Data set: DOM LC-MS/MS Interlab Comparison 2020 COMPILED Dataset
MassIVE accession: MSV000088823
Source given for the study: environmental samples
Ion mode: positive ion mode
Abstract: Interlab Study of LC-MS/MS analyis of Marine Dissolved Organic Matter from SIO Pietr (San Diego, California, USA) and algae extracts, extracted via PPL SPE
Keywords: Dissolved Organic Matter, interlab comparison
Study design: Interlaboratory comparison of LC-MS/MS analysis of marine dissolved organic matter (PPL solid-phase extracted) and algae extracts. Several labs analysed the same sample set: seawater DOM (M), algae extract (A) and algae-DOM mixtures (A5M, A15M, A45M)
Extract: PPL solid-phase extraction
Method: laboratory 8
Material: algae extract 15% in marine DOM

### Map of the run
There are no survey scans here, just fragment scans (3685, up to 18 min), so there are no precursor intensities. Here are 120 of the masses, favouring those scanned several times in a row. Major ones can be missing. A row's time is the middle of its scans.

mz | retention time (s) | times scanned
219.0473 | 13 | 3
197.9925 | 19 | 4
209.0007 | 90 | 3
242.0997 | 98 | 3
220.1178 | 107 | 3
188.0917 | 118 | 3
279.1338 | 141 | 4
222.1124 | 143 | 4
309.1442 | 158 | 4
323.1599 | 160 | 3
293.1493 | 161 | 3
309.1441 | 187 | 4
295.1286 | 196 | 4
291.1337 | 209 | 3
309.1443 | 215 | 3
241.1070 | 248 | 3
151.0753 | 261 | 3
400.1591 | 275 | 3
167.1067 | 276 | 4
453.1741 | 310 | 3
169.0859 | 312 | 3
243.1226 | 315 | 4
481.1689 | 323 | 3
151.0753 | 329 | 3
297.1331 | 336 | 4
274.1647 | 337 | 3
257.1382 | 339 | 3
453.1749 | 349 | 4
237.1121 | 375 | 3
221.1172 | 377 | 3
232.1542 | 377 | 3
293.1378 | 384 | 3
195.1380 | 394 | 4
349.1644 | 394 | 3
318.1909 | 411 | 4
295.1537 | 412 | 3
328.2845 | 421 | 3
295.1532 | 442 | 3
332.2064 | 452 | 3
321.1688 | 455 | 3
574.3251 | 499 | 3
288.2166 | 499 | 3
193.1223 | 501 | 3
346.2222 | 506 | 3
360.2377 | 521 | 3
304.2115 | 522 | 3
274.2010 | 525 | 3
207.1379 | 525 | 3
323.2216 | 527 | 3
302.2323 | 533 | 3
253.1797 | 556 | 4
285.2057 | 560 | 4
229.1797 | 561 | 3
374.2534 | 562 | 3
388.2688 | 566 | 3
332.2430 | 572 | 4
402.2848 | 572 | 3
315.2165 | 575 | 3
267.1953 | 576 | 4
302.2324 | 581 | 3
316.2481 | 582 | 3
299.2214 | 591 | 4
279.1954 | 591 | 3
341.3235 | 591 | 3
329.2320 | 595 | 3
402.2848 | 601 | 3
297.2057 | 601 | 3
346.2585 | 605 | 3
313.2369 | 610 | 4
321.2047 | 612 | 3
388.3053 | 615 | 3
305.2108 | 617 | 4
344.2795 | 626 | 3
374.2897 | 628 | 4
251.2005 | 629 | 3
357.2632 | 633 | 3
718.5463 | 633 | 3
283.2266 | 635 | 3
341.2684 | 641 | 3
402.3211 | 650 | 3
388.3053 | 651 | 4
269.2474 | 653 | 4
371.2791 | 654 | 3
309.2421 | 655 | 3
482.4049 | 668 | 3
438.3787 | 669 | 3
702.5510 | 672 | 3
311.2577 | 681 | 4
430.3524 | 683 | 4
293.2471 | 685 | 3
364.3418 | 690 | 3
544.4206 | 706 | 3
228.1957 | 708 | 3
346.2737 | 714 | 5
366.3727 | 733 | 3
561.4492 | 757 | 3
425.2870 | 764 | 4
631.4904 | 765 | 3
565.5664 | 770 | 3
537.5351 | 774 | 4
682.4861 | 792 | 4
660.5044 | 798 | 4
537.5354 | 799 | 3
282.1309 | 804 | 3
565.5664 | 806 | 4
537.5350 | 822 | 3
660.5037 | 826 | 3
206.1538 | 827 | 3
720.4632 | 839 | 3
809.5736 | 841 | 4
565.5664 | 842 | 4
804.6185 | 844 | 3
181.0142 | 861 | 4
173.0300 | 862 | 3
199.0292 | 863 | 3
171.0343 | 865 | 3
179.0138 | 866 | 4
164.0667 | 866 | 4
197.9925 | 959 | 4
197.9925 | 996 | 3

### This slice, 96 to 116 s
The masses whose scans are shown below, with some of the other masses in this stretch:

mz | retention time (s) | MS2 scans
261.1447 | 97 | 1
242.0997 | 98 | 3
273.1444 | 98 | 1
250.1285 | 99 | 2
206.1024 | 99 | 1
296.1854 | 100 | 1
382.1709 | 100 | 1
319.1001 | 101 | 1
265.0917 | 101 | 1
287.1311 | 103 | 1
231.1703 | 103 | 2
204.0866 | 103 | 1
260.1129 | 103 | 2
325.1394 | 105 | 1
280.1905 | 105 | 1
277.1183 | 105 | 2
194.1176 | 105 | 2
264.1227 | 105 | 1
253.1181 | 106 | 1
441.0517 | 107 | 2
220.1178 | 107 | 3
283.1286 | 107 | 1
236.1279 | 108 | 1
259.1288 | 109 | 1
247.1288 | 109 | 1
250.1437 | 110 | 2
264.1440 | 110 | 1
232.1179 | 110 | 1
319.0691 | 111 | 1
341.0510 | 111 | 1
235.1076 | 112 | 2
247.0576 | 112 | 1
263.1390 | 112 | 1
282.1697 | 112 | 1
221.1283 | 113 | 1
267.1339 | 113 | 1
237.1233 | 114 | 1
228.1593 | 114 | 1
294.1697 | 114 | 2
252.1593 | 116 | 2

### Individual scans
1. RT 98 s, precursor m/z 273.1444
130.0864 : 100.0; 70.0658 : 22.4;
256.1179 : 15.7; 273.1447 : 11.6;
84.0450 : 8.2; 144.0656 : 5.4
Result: Likely formula C12H20N2O5 ([M+H]+, ion C12H21N2O5+). (p = 0.99).
Ranked candidates for C12H20N2O5 [M+H]+: COC(=O)C(N)CCC(=O)N1CCCC1C(=O)OC (in silico) 17%; something else 83%
Fragment ions: m/z 273.1447 C12H21N2O5+ precursor; m/z 256.1179 C12H18NO5+ loss of NH3; m/z 144.0656 C6H10NO3+; m/z 130.0864 C6H12NO2+; m/z 84.0450 C4H6NO+; m/z 70.0658 C4H8N+

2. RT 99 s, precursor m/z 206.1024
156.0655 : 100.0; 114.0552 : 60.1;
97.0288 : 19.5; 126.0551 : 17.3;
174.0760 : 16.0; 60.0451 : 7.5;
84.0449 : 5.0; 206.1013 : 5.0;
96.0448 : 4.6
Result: Likely formula C8H15NO5 ([M+H]+, ion C8H16NO5+). (p = 0.98). Likely class: Organooxygen compounds.
Ranked candidates for C8H15NO5 [M+H]+: COC1OC(CO)C(O)C1NC(C)=O 18%; N-(4,5-dihydroxy-6-methoxyoxan-3-yl)acetamide, COC1OCC(NC(C)=O)C(O)C1O 8%; something else 74%
Fragment ions: m/z 206.1013 C8H16NO5+ precursor; m/z 174.0760 C7H12NO4+ loss of CH4O; m/z 156.0655 C7H10NO3+; m/z 126.0551 C6H8NO2+; m/z 114.0552 C5H8NO2+ loss of C3H8O3; m/z 97.0288 C5H5O2+; m/z 96.0448 C5H6NO+; m/z 84.0449 C4H6NO+; m/z 60.0451 C2H6NO+

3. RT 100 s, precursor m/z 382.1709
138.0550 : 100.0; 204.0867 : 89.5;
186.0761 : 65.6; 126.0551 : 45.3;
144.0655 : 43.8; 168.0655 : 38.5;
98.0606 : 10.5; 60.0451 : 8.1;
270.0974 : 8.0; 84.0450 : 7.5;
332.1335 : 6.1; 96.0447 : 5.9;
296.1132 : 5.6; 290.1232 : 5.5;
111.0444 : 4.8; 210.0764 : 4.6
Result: Likely formula C15H27NO10 ([M+H]+, ion C15H28NO10+). (p = 0.99). Likely class: Organooxygen compounds.
Fragment ions: m/z 296.1132 C14H18NO6+; m/z 290.1232 C12H20NO7+ loss of C3H8O3; m/z 270.0974 C12H16NO6+; m/z 210.0764 C10H12NO4+; m/z 204.0867 C8H14NO5+; m/z 186.0761 C8H12NO4+; m/z 168.0655 C8H10NO3+; m/z 144.0655 C6H10NO3+; m/z 138.0550 C7H8NO2+; m/z 126.0551 C6H8NO2+; m/z 111.0444 C6H7O2+; m/z 98.0606 C5H8NO+; m/z 96.0447 C5H6NO+; m/z 84.0450 C4H6NO+; m/z 60.0451 C2H6NO+

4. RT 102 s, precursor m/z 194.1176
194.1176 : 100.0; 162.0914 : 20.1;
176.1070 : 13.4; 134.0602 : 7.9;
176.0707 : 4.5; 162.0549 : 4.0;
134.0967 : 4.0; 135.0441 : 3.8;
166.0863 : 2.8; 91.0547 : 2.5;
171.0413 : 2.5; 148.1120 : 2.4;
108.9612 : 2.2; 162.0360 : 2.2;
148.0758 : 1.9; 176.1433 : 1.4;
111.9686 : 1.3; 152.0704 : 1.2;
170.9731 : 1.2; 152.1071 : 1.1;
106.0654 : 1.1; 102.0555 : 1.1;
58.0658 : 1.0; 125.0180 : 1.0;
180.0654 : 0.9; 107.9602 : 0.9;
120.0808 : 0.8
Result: Likely formula C11H15NO2 ([M+H]+, ion C11H16NO2+). (p = 0.75).
Fragment ions: m/z 194.1176 C11H16NO2+ precursor; m/z 176.1070 C11H14NO+ loss of H2O; m/z 166.0863 C9H12NO2+ loss of C2H4; m/z 162.0914 C10H12NO+ loss of CH4O; m/z 152.1071 C9H14NO+ loss of C2H2O; m/z 152.0704 C8H10NO2+ loss of C3H6; m/z 148.1120 C10H14N+ loss of CH2O2; m/z 148.0758 C9H10NO+ loss of C2H6O; m/z 135.0441 C8H7O2+ loss of C3H9N; m/z 134.0967 C9H12N+ loss of C2H4O2; m/z 134.0602 C8H8NO+ loss of C3H8O; m/z 120.0808 C8H10N+ loss of C3H6O2; m/z 106.0654 C7H8N+ loss of C4H8O2; m/z 102.0555 C4H8NO2+ loss of C7H8; m/z 91.0547 C7H7+; m/z 58.0658 C3H8N+

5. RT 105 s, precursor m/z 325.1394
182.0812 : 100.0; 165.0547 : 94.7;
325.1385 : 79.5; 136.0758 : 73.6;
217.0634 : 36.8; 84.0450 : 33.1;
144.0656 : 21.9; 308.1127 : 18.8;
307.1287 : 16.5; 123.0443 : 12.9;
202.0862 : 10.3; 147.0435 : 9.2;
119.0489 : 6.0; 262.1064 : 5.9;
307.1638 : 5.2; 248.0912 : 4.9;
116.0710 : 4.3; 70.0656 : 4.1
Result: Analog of Glutamyltyrosine (NC(CCC(=O)NC(Cc1ccc(O)cc1)C(=O)O)C(=O)O); mass difference +14.0157, +CH2. Formula C15H20N2O6, [M+H]+. The formula is firmer than the structure.
Fragment ions: m/z 325.1385 C15H21N2O6+ precursor; m/z 308.1127 C15H18NO6+ loss of NH3; m/z 307.1287 C15H19N2O5+ loss of H2O; m/z 202.0862 C12H12NO2+; m/z 182.0812 C9H12NO3+; m/z 165.0547 C9H9O3+; m/z 147.0435 C9H7O2+; m/z 144.0656 C6H10NO3+; m/z 136.0758 C8H10NO+; m/z 123.0443 C7H7O2+; m/z 119.0489 C8H7O+; m/z 84.0450 C4H6NO+

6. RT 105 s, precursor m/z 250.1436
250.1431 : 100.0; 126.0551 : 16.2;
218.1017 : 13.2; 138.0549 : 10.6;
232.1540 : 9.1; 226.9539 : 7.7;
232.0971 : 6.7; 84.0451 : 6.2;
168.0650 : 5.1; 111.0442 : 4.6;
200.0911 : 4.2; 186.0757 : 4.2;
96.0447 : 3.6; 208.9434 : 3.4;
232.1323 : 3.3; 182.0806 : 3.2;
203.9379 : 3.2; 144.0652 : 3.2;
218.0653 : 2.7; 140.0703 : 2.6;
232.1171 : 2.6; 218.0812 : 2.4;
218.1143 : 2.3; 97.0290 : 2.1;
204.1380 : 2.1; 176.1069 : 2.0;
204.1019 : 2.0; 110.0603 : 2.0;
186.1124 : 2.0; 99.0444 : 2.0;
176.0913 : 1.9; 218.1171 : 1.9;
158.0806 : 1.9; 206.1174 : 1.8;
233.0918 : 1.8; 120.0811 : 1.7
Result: Composition C14H20NO3+; not identified further. (p = 0.97).
Fragment ions: m/z 250.1431 C14H20NO3+ precursor; m/z 218.1171 C13H16NO2+ loss of CH4O; m/z 206.1174 C12H16NO2+ loss of C2H4O; m/z 204.1380 C13H18NO+ loss of CH2O2; m/z 204.1019 C12H14NO2+ loss of C2H6O; m/z 186.1124 C9H16NO3+ loss of C5H4; m/z 182.0806 C9H12NO3+ loss of C5H8; m/z 176.1069 C11H14NO+ loss of C3H6O2; m/z 168.0650 C8H10NO3+ loss of C6H10; m/z 158.0806 C7H12NO3+ loss of C7H8; m/z 144.0652 C6H10NO3+; m/z 140.0703 C7H10NO2+; m/z 138.0549 C7H8NO2+; m/z 126.0551 C6H8NO2+; m/z 120.0811 C8H10N+; m/z 111.0442 C6H7O2+; m/z 110.0603 C6H8NO+; m/z 99.0444 C5H7O2+; m/z 97.0290 C5H5O2+; m/z 96.0447 C5H6NO+; m/z 84.0451 C4H6NO+

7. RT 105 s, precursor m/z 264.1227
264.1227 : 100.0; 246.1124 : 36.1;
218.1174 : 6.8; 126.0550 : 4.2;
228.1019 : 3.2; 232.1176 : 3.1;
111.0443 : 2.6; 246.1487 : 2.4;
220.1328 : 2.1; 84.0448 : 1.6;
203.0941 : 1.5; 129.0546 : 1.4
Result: Composition C14H18NO4+; not identified further. (p = 1.00).
Fragment ions: m/z 264.1227 C14H18NO4+ precursor; m/z 246.1124 C14H16NO3+ loss of H2O; m/z 228.1019 C14H14NO2+ loss of 2 H2O; m/z 220.1328 C13H18NO2+ loss of CO2; m/z 218.1174 C13H16NO2+ loss of CH2O2; m/z 129.0546 C6H9O3+; m/z 126.0550 C6H8NO2+; m/z 111.0443 C6H7O2+; m/z 84.0448 C4H6NO+

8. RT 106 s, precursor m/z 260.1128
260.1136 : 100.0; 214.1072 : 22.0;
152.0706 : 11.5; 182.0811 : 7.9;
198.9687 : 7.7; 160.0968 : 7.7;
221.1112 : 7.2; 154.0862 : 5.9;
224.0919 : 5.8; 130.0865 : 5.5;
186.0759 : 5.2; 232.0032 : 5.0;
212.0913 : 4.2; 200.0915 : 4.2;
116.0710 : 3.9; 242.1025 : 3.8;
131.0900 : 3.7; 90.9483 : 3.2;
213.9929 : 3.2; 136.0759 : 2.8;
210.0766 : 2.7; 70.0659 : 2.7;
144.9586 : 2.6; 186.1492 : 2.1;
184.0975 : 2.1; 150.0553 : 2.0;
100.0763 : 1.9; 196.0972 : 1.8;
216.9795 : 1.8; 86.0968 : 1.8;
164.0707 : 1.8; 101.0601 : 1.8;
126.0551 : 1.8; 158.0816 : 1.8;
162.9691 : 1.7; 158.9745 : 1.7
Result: Likely formula C11H17NO6 ([M+H]+, ion C11H18NO6+). (p = 0.93). Likely class: Carboxylic acids and derivatives.
Ranked candidates for C11H17NO6 [M+H]+: O=C(O)CCCC(C(=O)O)N1CCCC1C(=O)O 11%; something else 89%
Fragment ions: m/z 260.1136 C11H18NO6+ precursor; m/z 242.1025 C11H16NO5+ loss of H2O; m/z 224.0919 C11H14NO4+ loss of 2 H2O; m/z 214.1072 C10H16NO4+ loss of CH2O2; m/z 212.0913 C10H14NO4+ loss of CH4O2; m/z 210.0766 C10H12NO4+; m/z 200.0915 C9H14NO4+ loss of C2H4O2; m/z 196.0972 C10H14NO3+ loss of CH2O2 + H2O; m/z 186.0759 C8H12NO4+ loss of C3H6O2; m/z 184.0975 C9H14NO3+ loss of C2H4O3; m/z 182.0811 C9H12NO3+ loss of C2H6O3; m/z 164.0707 C9H10NO2+; m/z 160.0968 C7H14NO3+; m/z 158.0816 C7H12NO3+; m/z 154.0862 C8H12NO2+; m/z 152.0706 C8H10NO2+; m/z 150.0553 C8H8NO2+; m/z 136.0759 C8H10NO+; m/z 130.0865 C6H12NO2+; m/z 126.0551 C6H8NO2+; m/z 116.0710 C5H10NO2+; m/z 101.0601 C5H9O2+; m/z 100.0763 C5H10NO+; m/z 86.0968 C5H12N+; m/z 70.0659 C4H8N+

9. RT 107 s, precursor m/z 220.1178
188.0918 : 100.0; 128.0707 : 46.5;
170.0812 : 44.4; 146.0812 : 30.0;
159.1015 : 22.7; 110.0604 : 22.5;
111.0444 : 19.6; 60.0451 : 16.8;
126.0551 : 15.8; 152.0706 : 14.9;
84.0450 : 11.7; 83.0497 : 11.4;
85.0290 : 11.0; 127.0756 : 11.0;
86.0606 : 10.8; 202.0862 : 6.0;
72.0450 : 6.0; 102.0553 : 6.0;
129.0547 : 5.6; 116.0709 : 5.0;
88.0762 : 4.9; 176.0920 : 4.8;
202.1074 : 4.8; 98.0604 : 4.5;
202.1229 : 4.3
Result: Likely formula C9H17NO5 ([M+H]+, ion C9H18NO5+). (p = 0.96). Likely class: Organooxygen compounds.
Fragment ions: m/z 202.1074 C9H16NO4+ loss of H2O; m/z 188.0918 C8H14NO4+ loss of CH4O; m/z 176.0920 C7H14NO4+ loss of C2H4O; m/z 170.0812 C8H12NO3+; m/z 159.1015 C8H15O3+ loss of CH3NO2; m/z 152.0706 C8H10NO2+; m/z 146.0812 C6H12NO3+ loss of C3H6O2; m/z 129.0547 C6H9O3+ loss of C3H9NO2; m/z 128.0707 C6H10NO2+ loss of C3H8O3; m/z 127.0756 C7H11O2+ loss of C2H7NO3; m/z 126.0551 C6H8NO2+; m/z 116.0709 C5H10NO2+; m/z 111.0444 C6H7O2+; m/z 110.0604 C6H8NO+; m/z 102.0553 C4H8NO2+; m/z 98.0604 C5H8NO+; m/z 88.0762 C4H10NO+; m/z 86.0606 C4H8NO+; m/z 85.0290 C4H5O2+; m/z 84.0450 C4H6NO+; m/z 83.0497 C5H7O+; m/z 72.0450 C3H6NO+; m/z 60.0451 C2H6NO+

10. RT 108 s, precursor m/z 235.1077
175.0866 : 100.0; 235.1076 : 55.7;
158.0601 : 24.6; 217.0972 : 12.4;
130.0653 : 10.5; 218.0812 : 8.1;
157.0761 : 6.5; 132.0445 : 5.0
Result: Composition C12H15N2O3+; not identified further. (p = 1.00).
Fragment ions: m/z 235.1076 C12H15N2O3+ precursor; m/z 218.0812 C12H12NO3+ loss of NH3; m/z 217.0972 C12H13N2O2+ loss of H2O; m/z 175.0866 C10H11N2O+ loss of C2H4O2; m/z 158.0601 C10H8NO+ loss of C2H7NO2; m/z 157.0761 C10H9N2+ loss of C2H6O3; m/z 132.0445 C8H6NO+; m/z 130.0653 C9H8N+

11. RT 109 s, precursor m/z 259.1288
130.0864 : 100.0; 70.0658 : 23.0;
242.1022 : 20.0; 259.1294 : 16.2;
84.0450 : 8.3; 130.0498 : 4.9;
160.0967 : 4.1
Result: Likely formula C11H18N2O5 ([M+H]+, ion C11H19N2O5+). (p = 1.00). Likely class: Carboxylic acids and derivatives.
Ranked candidates for C11H18N2O5 [M+H]+: COC(=O)C1CCCN1C(=O)CCC(N)C(=O)O (in silico) 14%; something else 86%
Fragment ions: m/z 259.1294 C11H19N2O5+ precursor; m/z 242.1022 C11H16NO5+ loss of NH3; m/z 160.0967 C7H14NO3+ loss of C4H5NO2; m/z 130.0864 C6H12NO2+; m/z 130.0498 C5H8NO3+; m/z 84.0450 C4H6NO+; m/z 70.0658 C4H8N+

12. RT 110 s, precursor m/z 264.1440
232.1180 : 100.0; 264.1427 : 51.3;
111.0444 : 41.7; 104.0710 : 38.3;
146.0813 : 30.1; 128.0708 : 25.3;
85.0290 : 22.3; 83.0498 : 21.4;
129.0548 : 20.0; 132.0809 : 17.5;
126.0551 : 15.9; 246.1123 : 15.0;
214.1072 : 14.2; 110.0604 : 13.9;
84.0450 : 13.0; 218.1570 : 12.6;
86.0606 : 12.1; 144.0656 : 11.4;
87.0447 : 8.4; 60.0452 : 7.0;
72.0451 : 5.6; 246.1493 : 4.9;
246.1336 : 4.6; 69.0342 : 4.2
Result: Composition C11H22NO6+; not identified further. (p = 0.99). Likely class: Organooxygen compounds.
Fragment ions: m/z 264.1427 C11H22NO6+ precursor; m/z 246.1336 C11H20NO5+ loss of H2O; m/z 232.1180 C10H18NO5+ loss of CH4O; m/z 214.1072 C10H16NO4+; m/z 146.0813 C6H12NO3+; m/z 144.0656 C6H10NO3+; m/z 132.0809 C9H10N+; m/z 129.0548 C6H9O3+; m/z 128.0708 C6H10NO2+; m/z 126.0551 C6H8NO2+; m/z 111.0444 C6H7O2+; m/z 110.0604 C6H8NO+; m/z 104.0710 C4H10NO2+; m/z 87.0447 C4H7O2+; m/z 86.0606 C4H8NO+; m/z 85.0290 C4H5O2+; m/z 84.0450 C4H6NO+; m/z 83.0498 C5H7O+; m/z 72.0451 C3H6NO+; m/z 69.0342 C4H5O+; m/z 60.0452 C2H6NO+

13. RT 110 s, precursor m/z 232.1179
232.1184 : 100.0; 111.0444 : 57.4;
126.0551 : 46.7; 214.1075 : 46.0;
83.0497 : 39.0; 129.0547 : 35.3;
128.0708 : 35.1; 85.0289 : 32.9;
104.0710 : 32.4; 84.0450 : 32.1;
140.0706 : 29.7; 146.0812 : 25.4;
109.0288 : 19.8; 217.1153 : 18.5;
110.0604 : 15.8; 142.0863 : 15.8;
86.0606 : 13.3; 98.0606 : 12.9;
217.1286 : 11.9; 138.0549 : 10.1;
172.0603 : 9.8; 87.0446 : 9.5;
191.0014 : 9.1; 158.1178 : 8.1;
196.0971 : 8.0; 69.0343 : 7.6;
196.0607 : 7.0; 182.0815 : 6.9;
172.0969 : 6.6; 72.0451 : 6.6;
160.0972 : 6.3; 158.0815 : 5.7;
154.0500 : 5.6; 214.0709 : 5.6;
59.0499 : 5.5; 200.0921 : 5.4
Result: Composition C10H18NO5+; not identified further. (p = 1.00).
Fragment ions: m/z 232.1184 C10H18NO5+ precursor; m/z 214.1075 C10H16NO4+ loss of H2O; m/z 200.0921 C9H14NO4+ loss of CH4O; m/z 196.0971 C10H14NO3+ loss of 2 H2O; m/z 182.0815 C9H12NO3+; m/z 172.0969 C8H14NO3+ loss of C2H4O2; m/z 172.0603 C7H10NO4+ loss of C3H8O; m/z 160.0972 C7H14NO3+ loss of C3H4O2; m/z 158.1178 C8H16NO2+ loss of C2H2O3; m/z 158.0815 C7H12NO3+ loss of C3H6O2; m/z 154.0500 C7H8NO3+; m/z 146.0812 C6H12NO3+ loss of C4H6O2; m/z 142.0863 C7H12NO2+ loss of C3H6O3; m/z 140.0706 C7H10NO2+ loss of C3H8O3; m/z 138.0549 C7H8NO2+; m/z 129.0547 C6H9O3+; m/z 128.0708 C6H10NO2+; m/z 126.0551 C6H8NO2+; m/z 111.0444 C6H7O2+; m/z 110.0604 C6H8NO+; m/z 109.0288 C6H5O2+; m/z 104.0710 C4H10NO2+; m/z 98.0606 C5H8NO+; m/z 87.0446 C4H7O2+; m/z 86.0606 C4H8NO+; m/z 85.0289 C4H5O2+; m/z 84.0450 C4H6NO+; m/z 83.0497 C5H7O+; m/z 72.0451 C3H6NO+; m/z 69.0343 C4H5O+; m/z 59.0499 C3H7O+

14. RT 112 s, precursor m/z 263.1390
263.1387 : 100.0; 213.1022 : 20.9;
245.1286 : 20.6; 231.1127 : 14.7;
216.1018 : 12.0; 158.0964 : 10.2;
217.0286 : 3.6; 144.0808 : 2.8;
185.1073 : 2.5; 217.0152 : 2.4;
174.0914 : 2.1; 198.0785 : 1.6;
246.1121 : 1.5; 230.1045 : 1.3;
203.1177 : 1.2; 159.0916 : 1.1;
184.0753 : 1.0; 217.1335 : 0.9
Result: Composition C14H19N2O3+; not identified further. (p = 1.00).
Fragment ions: m/z 263.1387 C14H19N2O3+ precursor; m/z 246.1121 C14H16NO3+ loss of NH3; m/z 245.1286 C14H17N2O2+ loss of H2O; m/z 231.1127 C13H15N2O2+ loss of CH4O; m/z 217.1335 C13H17N2O+ loss of CH2O2; m/z 216.1018 C13H14NO2+ loss of CH5NO; m/z 213.1022 C13H13N2O+; m/z 203.1177 C12H15N2O+ loss of C2H4O2; m/z 185.1073 C12H13N2+ loss of C2H6O3; m/z 184.0753 C12H10NO+; m/z 174.0914 C11H12NO+ loss of C3H7NO2; m/z 159.0916 C10H11N2+; m/z 158.0964 C11H12N+; m/z 144.0808 C10H10N+

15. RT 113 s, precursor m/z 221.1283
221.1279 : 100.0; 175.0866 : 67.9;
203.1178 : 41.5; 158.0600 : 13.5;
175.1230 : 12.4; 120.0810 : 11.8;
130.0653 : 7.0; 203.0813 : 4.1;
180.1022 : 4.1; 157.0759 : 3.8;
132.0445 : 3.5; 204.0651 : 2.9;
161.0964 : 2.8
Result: Likely formula C12H16N2O2 ([M+H]+, ion C12H17N2O2+). (p = 0.75).
Fragment ions: m/z 221.1279 C12H17N2O2+ precursor; m/z 203.1178 C12H15N2O+ loss of H2O; m/z 180.1022 C10H14NO2+ loss of C2H3N; m/z 175.1230 C11H15N2+ loss of CH2O2; m/z 175.0866 C10H11N2O+ loss of C2H6O; m/z 161.0964 C11H13O+ loss of CH4N2O; m/z 158.0600 C10H8NO+; m/z 157.0759 C10H9N2+; m/z 132.0445 C8H6NO+ loss of C4H11NO; m/z 130.0653 C9H8N+ loss of C3H9NO2; m/z 120.0810 C8H10N+

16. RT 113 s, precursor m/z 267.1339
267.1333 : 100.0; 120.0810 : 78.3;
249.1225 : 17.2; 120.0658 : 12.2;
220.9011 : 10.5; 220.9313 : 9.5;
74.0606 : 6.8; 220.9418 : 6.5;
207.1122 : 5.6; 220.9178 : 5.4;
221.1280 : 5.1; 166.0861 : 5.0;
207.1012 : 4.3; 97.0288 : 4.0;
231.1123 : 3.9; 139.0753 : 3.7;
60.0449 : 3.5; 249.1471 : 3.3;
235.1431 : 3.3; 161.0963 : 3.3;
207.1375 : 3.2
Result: Likely formula C13H18N2O4 ([M+H]+, ion C13H19N2O4+). (p = 0.95). Likely class: Carboxylic acids and derivatives.
Fragment ions: m/z 267.1333 C13H19N2O4+ precursor; m/z 231.1123 C13H15N2O2+ loss of 2 H2O; m/z 221.1280 C12H17N2O2+ loss of CH2O2; m/z 207.1012 C12H15O3+ loss of CH4N2O; m/z 166.0861 C9H12NO2+; m/z 161.0963 C11H13O+; m/z 139.0753 C8H11O2+; m/z 120.0810 C8H10N+; m/z 120.0658 C4H10NO3+; m/z 97.0288 C5H5O2+; m/z 74.0606 C3H8NO+; m/z 60.0449 C2H6NO+

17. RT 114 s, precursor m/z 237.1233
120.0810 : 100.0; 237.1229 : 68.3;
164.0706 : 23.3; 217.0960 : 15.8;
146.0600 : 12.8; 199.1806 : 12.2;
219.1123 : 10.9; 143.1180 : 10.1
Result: Likely formula C12H16N2O3 ([M+H]+, ion C12H17N2O3+). (p = 0.88).
Fragment ions: m/z 237.1229 C12H17N2O3+ precursor; m/z 219.1123 C12H15N2O2+ loss of H2O; m/z 164.0706 C9H10NO2+ loss of C3H7NO; m/z 146.0600 C9H8NO+ loss of C3H9NO2; m/z 120.0810 C8H10N+

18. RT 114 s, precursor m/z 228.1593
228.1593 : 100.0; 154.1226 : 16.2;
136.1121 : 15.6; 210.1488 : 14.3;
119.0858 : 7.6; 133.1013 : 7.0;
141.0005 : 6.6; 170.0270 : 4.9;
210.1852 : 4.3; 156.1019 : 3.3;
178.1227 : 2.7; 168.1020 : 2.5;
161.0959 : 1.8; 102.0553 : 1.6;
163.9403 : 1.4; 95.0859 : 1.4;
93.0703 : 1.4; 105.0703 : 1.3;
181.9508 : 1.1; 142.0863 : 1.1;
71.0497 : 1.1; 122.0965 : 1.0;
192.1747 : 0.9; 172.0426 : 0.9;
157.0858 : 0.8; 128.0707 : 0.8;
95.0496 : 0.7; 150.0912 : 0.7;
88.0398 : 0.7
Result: Likely formula C12H21NO3 ([M+H]+, ion C12H22NO3+). (p = 0.82).
Fragment ions: m/z 228.1593 C12H22NO3+ precursor; m/z 210.1488 C12H20NO2+ loss of H2O; m/z 178.1227 C11H16NO+; m/z 168.1020 C9H14NO2+ loss of C3H8O; m/z 161.0959 C11H13O+; m/z 157.0858 C8H13O3+ loss of C4H9N; m/z 156.1019 C8H14NO2+ loss of C4H8O; m/z 154.1226 C9H16NO+ loss of C3H6O2; m/z 150.0912 C9H12NO+; m/z 142.0863 C7H12NO2+ loss of C5H10O; m/z 136.1121 C9H14N+ loss of C3H8O3; m/z 133.1013 C10H13+; m/z 128.0707 C6H10NO2+; m/z 122.0965 C8H12N+; m/z 119.0858 C9H11+; m/z 105.0703 C8H9+; m/z 102.0553 C4H8NO2+; m/z 95.0859 C7H11+; m/z 95.0496 C6H7O+; m/z 93.0703 C7H9+; m/z 88.0398 C3H6NO2+; m/z 71.0497 C4H7O+

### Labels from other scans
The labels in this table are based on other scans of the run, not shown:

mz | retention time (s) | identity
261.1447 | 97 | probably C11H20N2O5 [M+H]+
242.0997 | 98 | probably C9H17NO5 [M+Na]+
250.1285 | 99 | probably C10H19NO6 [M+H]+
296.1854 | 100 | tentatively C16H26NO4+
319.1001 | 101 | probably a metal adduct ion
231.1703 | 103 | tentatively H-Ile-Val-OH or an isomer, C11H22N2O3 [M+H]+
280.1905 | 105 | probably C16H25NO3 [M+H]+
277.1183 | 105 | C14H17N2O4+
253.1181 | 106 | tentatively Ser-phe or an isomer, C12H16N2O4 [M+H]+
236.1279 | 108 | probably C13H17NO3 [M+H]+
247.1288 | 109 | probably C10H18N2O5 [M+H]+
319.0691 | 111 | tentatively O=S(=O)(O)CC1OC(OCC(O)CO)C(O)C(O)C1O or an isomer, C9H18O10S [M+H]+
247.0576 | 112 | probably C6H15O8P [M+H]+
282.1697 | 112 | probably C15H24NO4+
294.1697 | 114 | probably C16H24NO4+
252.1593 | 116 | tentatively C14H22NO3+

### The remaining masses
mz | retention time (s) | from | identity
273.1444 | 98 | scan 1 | probably C12H20N2O5 [M+H]+
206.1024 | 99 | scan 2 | probably C8H15NO5 [M+H]+
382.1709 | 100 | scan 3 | probably C15H27NO10 [M+H]+
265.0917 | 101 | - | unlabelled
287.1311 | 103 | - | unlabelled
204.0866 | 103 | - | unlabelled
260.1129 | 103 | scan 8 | probably C11H17NO6 [M+H]+
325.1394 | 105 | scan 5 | probably C15H20N2O6 [M+H]+
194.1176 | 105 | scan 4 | probably C11H15NO2 [M+H]+
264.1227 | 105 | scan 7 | C14H18NO4+
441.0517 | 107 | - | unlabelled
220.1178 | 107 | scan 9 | probably C9H17NO5 [M+H]+
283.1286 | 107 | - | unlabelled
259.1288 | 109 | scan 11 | probably C11H18N2O5 [M+H]+
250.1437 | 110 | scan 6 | C14H20NO3+
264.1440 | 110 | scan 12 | C11H22NO6+
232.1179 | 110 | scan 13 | C10H18NO5+
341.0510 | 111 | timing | probably [M+Na]+ of the molecule that gives 319.0691 (tentatively O=S(=O)(O)CC1OC(OCC(O)CO)C(O)C(O)C1O or an isomer)
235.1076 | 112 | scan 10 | C12H15N2O3+
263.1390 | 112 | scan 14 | C14H19N2O3+
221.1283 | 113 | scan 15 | probably C12H16N2O2 [M+H]+
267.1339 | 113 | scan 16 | probably C13H18N2O4 [M+H]+
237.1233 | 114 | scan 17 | probably C12H16N2O3 [M+H]+
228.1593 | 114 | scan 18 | probably C12H21NO3 [M+H]+

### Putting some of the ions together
- At 111 s, 2 masses probably come from one molecule, tentatively O=S(=O)(O)CC1OC(OCC(O)CO)C(O)C(O)C1O or an isomer (C9H18O10S): 319.0691 [M+H]+ and 341.0510 [M+Na]+.